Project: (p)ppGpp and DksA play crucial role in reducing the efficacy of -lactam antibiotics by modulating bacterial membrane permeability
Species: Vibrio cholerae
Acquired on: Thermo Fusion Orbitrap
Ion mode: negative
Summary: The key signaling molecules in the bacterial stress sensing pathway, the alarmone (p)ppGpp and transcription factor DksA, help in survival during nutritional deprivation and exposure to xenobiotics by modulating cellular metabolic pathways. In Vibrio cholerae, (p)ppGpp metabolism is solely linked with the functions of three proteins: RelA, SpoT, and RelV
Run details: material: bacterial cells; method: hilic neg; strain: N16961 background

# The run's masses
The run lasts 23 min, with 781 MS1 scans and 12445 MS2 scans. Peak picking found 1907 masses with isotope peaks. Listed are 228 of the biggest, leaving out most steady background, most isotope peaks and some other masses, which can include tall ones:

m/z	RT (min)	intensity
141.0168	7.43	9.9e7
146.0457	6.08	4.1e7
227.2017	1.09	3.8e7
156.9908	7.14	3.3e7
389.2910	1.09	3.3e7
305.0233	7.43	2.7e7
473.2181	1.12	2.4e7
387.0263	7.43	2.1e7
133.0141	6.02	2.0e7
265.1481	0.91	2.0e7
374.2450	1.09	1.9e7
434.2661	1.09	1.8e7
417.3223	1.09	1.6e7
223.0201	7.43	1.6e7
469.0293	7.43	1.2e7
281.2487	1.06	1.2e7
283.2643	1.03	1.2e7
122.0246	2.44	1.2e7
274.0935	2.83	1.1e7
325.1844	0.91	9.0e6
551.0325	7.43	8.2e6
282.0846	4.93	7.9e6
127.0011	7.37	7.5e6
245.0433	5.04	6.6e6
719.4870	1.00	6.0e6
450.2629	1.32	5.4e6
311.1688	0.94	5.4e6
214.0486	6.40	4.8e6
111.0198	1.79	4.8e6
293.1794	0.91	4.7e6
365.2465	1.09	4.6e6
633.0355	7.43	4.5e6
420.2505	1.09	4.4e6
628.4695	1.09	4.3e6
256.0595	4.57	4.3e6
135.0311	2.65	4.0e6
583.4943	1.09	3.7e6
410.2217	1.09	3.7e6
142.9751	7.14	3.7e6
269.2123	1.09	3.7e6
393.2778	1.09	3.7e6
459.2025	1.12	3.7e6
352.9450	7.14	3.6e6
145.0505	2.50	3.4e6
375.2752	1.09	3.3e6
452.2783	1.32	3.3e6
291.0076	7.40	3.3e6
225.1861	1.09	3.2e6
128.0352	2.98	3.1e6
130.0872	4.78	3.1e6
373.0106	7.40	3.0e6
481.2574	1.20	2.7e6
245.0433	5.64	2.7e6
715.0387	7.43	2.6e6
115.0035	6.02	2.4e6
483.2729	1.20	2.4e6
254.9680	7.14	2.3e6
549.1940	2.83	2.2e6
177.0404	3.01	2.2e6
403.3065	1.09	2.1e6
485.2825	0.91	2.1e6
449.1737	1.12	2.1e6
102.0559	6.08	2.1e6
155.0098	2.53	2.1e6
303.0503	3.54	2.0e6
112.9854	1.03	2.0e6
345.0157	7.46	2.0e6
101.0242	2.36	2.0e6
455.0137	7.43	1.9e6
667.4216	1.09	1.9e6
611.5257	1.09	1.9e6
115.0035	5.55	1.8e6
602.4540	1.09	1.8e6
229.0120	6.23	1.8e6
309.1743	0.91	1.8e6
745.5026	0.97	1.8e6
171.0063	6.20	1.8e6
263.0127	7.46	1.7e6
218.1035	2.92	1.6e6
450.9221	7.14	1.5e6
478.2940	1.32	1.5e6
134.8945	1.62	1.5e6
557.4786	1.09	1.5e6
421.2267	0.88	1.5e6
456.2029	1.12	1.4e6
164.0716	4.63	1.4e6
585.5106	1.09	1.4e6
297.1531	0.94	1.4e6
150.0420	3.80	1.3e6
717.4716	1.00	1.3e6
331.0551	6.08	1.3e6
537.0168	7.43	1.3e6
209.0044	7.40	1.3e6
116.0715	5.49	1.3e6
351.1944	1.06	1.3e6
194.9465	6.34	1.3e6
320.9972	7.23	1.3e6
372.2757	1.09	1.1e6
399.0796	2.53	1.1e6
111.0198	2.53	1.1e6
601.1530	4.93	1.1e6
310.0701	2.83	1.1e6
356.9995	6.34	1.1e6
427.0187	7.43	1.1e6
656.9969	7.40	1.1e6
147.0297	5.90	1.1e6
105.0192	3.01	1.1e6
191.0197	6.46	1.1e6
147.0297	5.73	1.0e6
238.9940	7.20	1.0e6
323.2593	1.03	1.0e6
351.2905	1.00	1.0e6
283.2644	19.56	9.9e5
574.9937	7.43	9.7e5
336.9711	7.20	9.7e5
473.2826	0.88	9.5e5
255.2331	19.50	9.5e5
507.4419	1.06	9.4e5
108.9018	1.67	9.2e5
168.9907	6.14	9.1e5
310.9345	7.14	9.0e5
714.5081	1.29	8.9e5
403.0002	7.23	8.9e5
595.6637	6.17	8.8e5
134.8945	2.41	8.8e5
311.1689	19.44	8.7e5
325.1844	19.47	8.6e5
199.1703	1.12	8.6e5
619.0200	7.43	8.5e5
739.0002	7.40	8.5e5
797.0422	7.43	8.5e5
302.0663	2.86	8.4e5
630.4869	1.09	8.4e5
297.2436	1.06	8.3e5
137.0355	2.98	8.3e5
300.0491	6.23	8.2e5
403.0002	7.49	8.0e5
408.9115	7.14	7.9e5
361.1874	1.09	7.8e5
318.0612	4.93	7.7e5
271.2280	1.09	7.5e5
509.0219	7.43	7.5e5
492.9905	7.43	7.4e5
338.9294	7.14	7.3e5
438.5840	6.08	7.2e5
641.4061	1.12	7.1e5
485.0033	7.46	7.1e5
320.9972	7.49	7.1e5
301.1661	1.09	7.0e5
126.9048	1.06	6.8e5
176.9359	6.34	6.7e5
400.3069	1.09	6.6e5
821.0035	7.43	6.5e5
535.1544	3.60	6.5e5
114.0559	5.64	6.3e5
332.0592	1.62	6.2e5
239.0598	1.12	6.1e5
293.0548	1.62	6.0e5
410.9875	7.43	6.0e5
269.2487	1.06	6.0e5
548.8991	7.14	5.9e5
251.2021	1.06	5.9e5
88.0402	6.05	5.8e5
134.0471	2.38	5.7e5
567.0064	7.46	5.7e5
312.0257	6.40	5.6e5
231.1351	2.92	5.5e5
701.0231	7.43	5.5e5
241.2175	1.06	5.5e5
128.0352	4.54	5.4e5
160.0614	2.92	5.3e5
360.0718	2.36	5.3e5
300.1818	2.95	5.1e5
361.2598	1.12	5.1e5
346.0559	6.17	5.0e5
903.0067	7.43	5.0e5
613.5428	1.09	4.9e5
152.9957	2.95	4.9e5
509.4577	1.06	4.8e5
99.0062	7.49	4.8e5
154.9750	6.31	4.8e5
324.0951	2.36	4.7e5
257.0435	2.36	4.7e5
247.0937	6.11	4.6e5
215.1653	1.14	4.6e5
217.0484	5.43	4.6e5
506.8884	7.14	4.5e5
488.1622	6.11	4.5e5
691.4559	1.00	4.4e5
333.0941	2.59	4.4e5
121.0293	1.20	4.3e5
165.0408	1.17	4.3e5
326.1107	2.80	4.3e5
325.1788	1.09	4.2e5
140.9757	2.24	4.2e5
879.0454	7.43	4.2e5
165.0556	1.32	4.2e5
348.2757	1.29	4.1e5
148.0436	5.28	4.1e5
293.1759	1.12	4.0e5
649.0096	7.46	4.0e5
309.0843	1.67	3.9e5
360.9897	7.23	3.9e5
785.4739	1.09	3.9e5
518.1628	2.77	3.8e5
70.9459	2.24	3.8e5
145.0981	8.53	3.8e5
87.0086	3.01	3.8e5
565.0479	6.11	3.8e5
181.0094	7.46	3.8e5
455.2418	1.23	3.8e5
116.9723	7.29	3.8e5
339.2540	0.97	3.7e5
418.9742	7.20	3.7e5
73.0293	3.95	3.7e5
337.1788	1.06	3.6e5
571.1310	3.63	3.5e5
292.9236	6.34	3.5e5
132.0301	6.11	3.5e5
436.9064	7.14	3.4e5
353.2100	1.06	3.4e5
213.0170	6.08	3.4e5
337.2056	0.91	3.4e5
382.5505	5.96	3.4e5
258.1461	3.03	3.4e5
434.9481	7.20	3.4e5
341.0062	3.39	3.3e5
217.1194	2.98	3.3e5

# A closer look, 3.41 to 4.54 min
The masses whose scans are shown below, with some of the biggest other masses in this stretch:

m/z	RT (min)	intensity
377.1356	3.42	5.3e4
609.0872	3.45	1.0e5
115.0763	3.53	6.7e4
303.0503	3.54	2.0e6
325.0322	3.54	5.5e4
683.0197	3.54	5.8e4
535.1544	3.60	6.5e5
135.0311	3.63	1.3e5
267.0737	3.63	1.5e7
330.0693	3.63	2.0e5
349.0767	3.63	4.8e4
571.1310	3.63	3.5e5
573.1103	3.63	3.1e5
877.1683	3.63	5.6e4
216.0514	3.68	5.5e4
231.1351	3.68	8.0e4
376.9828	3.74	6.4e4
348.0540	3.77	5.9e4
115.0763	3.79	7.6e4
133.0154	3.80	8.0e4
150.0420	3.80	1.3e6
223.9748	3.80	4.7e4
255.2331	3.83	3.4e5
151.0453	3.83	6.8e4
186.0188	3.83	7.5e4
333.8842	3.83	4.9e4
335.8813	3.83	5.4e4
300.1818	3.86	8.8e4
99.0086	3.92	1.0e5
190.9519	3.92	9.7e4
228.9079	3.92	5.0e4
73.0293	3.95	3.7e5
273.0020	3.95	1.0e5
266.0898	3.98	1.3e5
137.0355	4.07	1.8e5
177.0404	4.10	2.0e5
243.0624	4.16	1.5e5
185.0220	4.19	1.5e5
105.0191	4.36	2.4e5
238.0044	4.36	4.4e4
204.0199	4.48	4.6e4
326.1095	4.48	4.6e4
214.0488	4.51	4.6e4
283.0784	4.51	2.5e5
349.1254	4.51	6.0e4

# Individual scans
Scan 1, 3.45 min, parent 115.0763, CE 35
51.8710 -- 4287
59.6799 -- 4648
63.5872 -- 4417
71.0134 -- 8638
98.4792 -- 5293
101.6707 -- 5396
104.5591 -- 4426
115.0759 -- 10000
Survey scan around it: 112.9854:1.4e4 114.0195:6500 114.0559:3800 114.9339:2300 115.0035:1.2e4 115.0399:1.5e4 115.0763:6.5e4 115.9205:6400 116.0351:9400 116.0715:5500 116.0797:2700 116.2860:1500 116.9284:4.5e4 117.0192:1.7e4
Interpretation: The ion is C6H11O2-. This scan alone may not settle the call. Much of the strong signal is not assigned to this ion.

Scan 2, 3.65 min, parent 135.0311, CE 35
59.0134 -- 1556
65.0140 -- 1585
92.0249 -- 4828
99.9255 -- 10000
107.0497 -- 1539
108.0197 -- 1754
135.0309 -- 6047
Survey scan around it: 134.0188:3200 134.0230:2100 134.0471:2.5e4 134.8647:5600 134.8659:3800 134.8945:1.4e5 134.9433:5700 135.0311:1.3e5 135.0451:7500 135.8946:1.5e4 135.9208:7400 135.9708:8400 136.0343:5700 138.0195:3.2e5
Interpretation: Tentative composition C5H3N4O-. This scan alone may not settle the call. The spectrum may be mixed.

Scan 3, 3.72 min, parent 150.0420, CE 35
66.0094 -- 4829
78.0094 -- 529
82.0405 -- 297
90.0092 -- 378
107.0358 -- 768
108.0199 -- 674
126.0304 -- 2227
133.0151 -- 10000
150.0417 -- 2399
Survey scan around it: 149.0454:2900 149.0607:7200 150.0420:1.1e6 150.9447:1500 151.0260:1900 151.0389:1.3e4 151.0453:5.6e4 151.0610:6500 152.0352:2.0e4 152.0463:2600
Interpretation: [M-H]- of guanine (C5H5N5O); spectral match. Nc1nc2nc[nH]c2c(=O)[nH]1. Compound class: Organoheterocyclic compounds > Imidazopyrimidines.
Assigned peaks:
  78.0094 C3N3- loss of C2H4N2O
  82.0405 C3H4N3- loss of C2N2O
  90.0092 C4N3- loss of CH4N2O
  107.0358 C4H3N4- loss of HNCO
  108.0199 C4H2N3O- loss of CH2N2
  150.0417 precursor

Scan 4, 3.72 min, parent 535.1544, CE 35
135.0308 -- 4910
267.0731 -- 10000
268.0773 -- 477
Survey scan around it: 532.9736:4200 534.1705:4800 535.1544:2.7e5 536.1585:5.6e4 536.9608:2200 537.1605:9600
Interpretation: The ion is C20H23N8O10-. Likely class: Purine nucleosides.
Assigned peaks:
  135.0308 C5H3N4O-

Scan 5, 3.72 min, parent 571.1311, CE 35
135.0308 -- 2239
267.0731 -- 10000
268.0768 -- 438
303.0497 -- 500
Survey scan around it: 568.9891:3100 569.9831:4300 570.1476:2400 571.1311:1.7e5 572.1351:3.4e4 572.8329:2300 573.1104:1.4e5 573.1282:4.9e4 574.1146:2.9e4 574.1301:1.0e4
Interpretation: The ion is C20H24ClN8O10-. This ion alone may not settle the call.
Assigned peaks:
  135.0308 C5H3N4O-

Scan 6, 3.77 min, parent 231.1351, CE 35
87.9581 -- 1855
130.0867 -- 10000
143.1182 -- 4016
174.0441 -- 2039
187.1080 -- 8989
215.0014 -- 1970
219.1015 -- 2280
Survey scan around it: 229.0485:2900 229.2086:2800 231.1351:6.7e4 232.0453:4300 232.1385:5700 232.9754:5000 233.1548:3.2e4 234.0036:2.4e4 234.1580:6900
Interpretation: Likely formula C10H20N2O4 ([M-H]-, ion C10H19N2O4-). Likely class: Carboxylic acids and derivatives.
Assigned peaks:
  130.0867 C6H12NO2- loss of C4H7NO2
  143.1182 C7H15N2O- loss of C3H4O3
  187.1080 C8H15N2O3- loss of C2H4O

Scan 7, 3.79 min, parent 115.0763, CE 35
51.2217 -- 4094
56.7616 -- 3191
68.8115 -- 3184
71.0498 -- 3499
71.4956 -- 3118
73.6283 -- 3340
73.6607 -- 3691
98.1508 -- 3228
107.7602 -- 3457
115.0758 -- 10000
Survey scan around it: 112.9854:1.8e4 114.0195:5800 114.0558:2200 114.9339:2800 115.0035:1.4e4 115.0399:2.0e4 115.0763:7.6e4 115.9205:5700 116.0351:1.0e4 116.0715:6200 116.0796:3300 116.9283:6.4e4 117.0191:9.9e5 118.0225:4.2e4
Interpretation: The ion is C6H11O2-. This scan alone may not settle the call. Much of the strong signal is not assigned to this ion.

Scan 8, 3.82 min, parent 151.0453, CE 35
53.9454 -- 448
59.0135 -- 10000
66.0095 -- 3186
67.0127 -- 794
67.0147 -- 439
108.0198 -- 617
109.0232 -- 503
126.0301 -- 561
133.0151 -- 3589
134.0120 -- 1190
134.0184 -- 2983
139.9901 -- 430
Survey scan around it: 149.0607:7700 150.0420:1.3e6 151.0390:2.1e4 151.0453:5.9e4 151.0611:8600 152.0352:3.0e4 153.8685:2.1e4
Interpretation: The ion is C5H4N5O-. The selected precursor is its M+1 isotope peak.

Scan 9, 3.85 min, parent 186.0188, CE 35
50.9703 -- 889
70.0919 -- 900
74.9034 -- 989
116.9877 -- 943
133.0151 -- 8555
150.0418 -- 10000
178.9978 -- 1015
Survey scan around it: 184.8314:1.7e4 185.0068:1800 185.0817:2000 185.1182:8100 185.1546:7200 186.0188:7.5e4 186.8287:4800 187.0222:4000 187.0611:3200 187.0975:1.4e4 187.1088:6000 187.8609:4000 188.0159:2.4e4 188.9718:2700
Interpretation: Comes out with scan 3, and the two masses fit one molecule, C5H5N5O, as [M-H]- there and [M+Cl]- here. So this ion is probably C5H5ClN5O-.
Assigned peaks:
  150.0418 C5H4N5O- loss of HCl

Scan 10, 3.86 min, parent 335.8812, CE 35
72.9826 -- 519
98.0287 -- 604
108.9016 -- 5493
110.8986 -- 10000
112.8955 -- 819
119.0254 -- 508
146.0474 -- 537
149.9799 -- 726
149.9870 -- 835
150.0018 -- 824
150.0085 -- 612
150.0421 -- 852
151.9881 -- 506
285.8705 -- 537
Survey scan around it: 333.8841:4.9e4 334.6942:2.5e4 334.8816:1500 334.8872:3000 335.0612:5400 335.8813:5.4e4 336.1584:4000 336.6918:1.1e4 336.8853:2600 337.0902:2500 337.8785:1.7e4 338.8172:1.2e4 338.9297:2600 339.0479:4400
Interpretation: Reads as inorganic or metal-containing ion.

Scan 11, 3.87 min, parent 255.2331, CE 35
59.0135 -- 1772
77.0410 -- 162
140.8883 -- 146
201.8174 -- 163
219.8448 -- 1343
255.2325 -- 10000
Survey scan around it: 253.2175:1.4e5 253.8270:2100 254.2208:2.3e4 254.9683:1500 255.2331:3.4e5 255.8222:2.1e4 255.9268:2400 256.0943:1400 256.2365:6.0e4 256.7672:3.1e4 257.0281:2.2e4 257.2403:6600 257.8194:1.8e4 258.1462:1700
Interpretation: The ion is C16H31O2-.
Assigned peaks:
  59.0135 C2H3O2- loss of C14H28
  255.2325 precursor
Ranked candidates for C16H32O2 [M-H]-:
  25% Tetradecyl acetate, CCCCCCCCCCCCCCOC(C)=O
  5% tetradecan-2-yl acetate, CCCCCCCCCCCCC(C)OC(C)=O
  4% tetradecan-6-yl acetate, CCCCCCCCC(CCCCC)OC(C)=O
  4% tetradecan-7-yl acetate, CCCCCCCC(CCCCCC)OC(C)=O
  62% other

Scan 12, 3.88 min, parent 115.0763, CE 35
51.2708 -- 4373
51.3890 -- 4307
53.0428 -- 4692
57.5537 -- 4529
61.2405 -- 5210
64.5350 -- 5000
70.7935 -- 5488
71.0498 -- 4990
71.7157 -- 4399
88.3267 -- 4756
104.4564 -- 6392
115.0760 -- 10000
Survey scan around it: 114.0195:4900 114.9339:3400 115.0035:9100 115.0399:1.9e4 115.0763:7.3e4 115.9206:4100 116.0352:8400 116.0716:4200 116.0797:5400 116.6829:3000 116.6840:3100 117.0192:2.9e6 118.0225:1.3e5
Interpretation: The ion is C6H11O2-. This scan alone may not settle the call. Much of the strong signal is not assigned to this ion.

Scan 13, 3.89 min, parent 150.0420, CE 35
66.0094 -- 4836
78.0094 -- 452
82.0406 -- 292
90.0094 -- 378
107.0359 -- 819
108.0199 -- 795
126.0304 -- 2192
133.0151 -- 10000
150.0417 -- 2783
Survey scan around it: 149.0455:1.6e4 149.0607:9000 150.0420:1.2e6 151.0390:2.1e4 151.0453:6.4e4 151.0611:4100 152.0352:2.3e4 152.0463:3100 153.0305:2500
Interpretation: [M-H]- of guanine (C5H5N5O); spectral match. Nc1nc2nc[nH]c2c(=O)[nH]1. Belongs to Imidazopyrimidines.
Assigned peaks:
  78.0094 C3N3- loss of C2H4N2O
  82.0406 C3H4N3- loss of C2N2O
  90.0094 C4N3- loss of CH4N2O
  107.0359 C4H3N4- loss of HNCO
  108.0199 C4H2N3O- loss of CH2N2
  150.0417 precursor

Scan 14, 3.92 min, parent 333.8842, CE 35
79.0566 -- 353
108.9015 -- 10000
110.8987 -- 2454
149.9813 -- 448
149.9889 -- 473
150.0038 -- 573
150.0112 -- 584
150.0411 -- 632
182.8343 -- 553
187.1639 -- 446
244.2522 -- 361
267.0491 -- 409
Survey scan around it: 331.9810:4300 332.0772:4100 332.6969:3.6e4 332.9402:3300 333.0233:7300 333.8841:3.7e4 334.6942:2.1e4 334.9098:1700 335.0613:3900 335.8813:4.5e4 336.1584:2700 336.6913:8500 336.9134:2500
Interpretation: Reads as inorganic or metal-containing ion.

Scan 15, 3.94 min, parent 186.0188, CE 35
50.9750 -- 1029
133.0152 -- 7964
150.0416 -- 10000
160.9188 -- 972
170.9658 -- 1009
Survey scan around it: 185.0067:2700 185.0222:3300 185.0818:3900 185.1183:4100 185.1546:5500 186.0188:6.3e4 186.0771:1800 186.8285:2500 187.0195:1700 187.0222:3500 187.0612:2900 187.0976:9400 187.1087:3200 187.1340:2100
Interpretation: This mass peaks at the same time as that of scan 3, and the two masses fit one molecule, C5H5N5O, as [M-H]- there and [M+Cl]- here. The ion is then C5H5ClN5O-.
Assigned peaks:
  150.0416 C5H4N5O- loss of HCl

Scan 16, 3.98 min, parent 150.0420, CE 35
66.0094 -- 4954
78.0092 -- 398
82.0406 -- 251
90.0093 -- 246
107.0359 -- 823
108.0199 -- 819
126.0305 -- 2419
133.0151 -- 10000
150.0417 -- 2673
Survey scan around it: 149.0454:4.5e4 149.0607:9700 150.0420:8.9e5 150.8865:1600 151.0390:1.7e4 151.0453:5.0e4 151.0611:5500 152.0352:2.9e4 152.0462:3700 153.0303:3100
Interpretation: Neutral formula C5H5N5O ([M-H]-); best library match guanine, SMILES Nc1nc2nc[nH]c2c(=O)[nH]1. Compound class: Imidazopyrimidines.
Assigned peaks:
  78.0092 C3N3- loss of C2H4N2O
  82.0406 C3H4N3- loss of C2N2O
  90.0093 C4N3- loss of CH4N2O
  107.0359 C4H3N4- loss of HNCO
  108.0199 C4H2N3O- loss of CH2N2
  150.0417 precursor

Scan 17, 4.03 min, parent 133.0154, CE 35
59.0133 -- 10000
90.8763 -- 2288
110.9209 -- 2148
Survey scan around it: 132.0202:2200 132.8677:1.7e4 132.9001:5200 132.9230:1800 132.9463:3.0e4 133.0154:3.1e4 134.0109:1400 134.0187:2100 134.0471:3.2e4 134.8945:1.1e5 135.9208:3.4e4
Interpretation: This mass peaks at the same time as that of scan 3, whose fragments include this mass, so it may be a piece formed before the scan. Going by this scan only: Tentative composition C5HN4O-. This scan alone may not settle the call. The spectrum may be mixed.

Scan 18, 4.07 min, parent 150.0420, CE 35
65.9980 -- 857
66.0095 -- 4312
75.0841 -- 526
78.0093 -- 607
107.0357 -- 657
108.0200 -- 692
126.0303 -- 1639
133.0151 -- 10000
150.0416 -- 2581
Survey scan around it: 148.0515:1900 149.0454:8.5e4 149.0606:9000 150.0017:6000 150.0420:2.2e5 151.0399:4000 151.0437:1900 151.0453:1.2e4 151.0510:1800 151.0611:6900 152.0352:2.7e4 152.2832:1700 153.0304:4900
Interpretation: Neutral formula C5H5N5O ([M-H]-); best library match guanine, SMILES Nc1nc2nc[nH]c2c(=O)[nH]1. Isomers are not excluded. (Organoheterocyclic compounds > Imidazopyrimidines).
Assigned peaks:
  78.0093 C3N3- loss of C2H4N2O
  107.0357 C4H3N4- loss of HNCO
  108.0200 C4H2N3O- loss of CH2N2
  150.0416 precursor

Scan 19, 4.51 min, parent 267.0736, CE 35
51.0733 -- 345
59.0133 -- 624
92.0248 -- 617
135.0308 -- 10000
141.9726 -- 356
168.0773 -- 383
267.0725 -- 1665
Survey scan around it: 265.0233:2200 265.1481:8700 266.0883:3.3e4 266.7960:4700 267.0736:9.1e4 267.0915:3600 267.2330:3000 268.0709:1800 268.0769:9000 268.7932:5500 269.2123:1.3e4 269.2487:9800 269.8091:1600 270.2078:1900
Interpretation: Tentatively Inosine, O=c1nc[nH]c2c1ncn2C1OC(CO)C(O)C1O (C10H12N4O5, [M-H]-).
Assigned peaks:
  59.0133 C2H3O2-
  92.0248 C4H2N3- loss of C6H9NO5
  135.0308 C5H3N4O- loss of C5H8O4
  267.0725 precursor
Ranked candidates for C10H12N4O5 [M-H]-:
  60% Inosine, O=c1nc[nH]c2c1ncn2C1OC(CO)C(O)C1O
  17% Allopurinol riboside, OCC1OC(n2ncc3c(O)ncnc32)C(O)C1O
  4% 2-(hydroxymethyl)-5-(7H-purin-6-yloxy)oxolane-3,4-diol, OCC1OC(Oc2ncnc3nc[nH]c23)C(O)C1O
  3% 2-(6-hydroxypurin-9-yl)oxane-3,4,5-triol, Oc1ncnc2c1ncn2C1OCC(O)C(O)C1O
  3% 2-(hydroxymethyl)-5-(2-hydroxypurin-9-yl)oxolane-3,4-diol, O=c1nc2c(c[nH]1)ncn2C1OC(CO)C(O)C1O
  13% other

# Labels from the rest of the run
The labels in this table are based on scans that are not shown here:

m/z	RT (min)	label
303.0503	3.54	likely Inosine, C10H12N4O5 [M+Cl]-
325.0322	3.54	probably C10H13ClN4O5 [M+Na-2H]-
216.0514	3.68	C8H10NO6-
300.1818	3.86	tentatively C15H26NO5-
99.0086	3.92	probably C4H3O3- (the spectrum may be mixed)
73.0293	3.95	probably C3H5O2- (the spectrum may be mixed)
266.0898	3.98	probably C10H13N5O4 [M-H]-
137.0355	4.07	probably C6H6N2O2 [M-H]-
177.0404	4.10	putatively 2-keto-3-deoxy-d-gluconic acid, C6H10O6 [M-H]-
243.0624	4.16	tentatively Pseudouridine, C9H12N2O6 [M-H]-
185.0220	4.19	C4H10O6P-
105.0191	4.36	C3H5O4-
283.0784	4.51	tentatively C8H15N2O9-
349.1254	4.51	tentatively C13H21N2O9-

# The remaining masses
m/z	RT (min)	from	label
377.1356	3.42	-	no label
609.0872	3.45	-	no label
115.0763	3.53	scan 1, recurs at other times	probably C6H11O2- (the spectrum may be mixed) (perhaps background, or a peak's tail)
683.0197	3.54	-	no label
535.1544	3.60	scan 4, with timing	probably [2M-H]- of the molecule that gives 303.0503 (likely Inosine)
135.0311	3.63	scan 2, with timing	C5H3N4O-, probably an in-source fragment of the molecule that gives 571.1310 (C20H24ClN8O10-)
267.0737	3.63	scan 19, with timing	probably [M-H]- of the molecule that gives 303.0503 (likely Inosine)
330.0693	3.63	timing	probably [M+NO3]- of the molecule that gives 303.0503 (likely Inosine)
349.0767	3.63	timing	probably [M-H+CH3COONa]- of the molecule that gives 303.0503 (likely Inosine)
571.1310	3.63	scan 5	probably C20H24ClN8O10-
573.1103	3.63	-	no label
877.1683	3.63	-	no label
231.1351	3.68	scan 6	probably C10H20N2O4 [M-H]-
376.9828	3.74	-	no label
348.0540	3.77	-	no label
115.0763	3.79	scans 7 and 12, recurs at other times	probably C6H11O2- (the spectrum may be mixed) (perhaps background, or a peak's tail)
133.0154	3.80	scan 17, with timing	C5HN4O-, probably an in-source fragment of the molecule that gives 150.0420 (putatively guanine)
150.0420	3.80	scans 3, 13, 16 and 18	putatively guanine, C5H5N5O [M-H]-
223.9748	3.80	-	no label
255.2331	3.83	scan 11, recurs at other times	C16H31O2- (perhaps background, or a peak's tail)
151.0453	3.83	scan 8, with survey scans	probably an isotope peak of 150.0420
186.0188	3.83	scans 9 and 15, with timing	probably [M+Cl]- of the molecule that gives 150.0420 (putatively guanine)
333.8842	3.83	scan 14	probably an inorganic or metal-containing ion
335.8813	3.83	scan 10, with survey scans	probably an isotope peak of 333.8842
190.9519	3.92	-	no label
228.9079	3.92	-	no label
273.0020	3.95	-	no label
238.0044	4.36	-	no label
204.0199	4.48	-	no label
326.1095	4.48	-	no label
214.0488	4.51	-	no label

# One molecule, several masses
- At 3.54 min, 5 masses probably come from one molecule, likely Inosine (C10H12N4O5): 303.0503 [M+Cl]-, 267.0737 [M-H]-, 330.0693 [M+NO3]-, 349.0767 [M-H+CH3COONa]- and 535.1544 [2M-H]-.
- At 3.80 min, 3 masses probably come from one molecule, putatively guanine (C5H5N5O): 150.0420 [M-H]-, 186.0188 [M+Cl]- and 133.0154 fragment.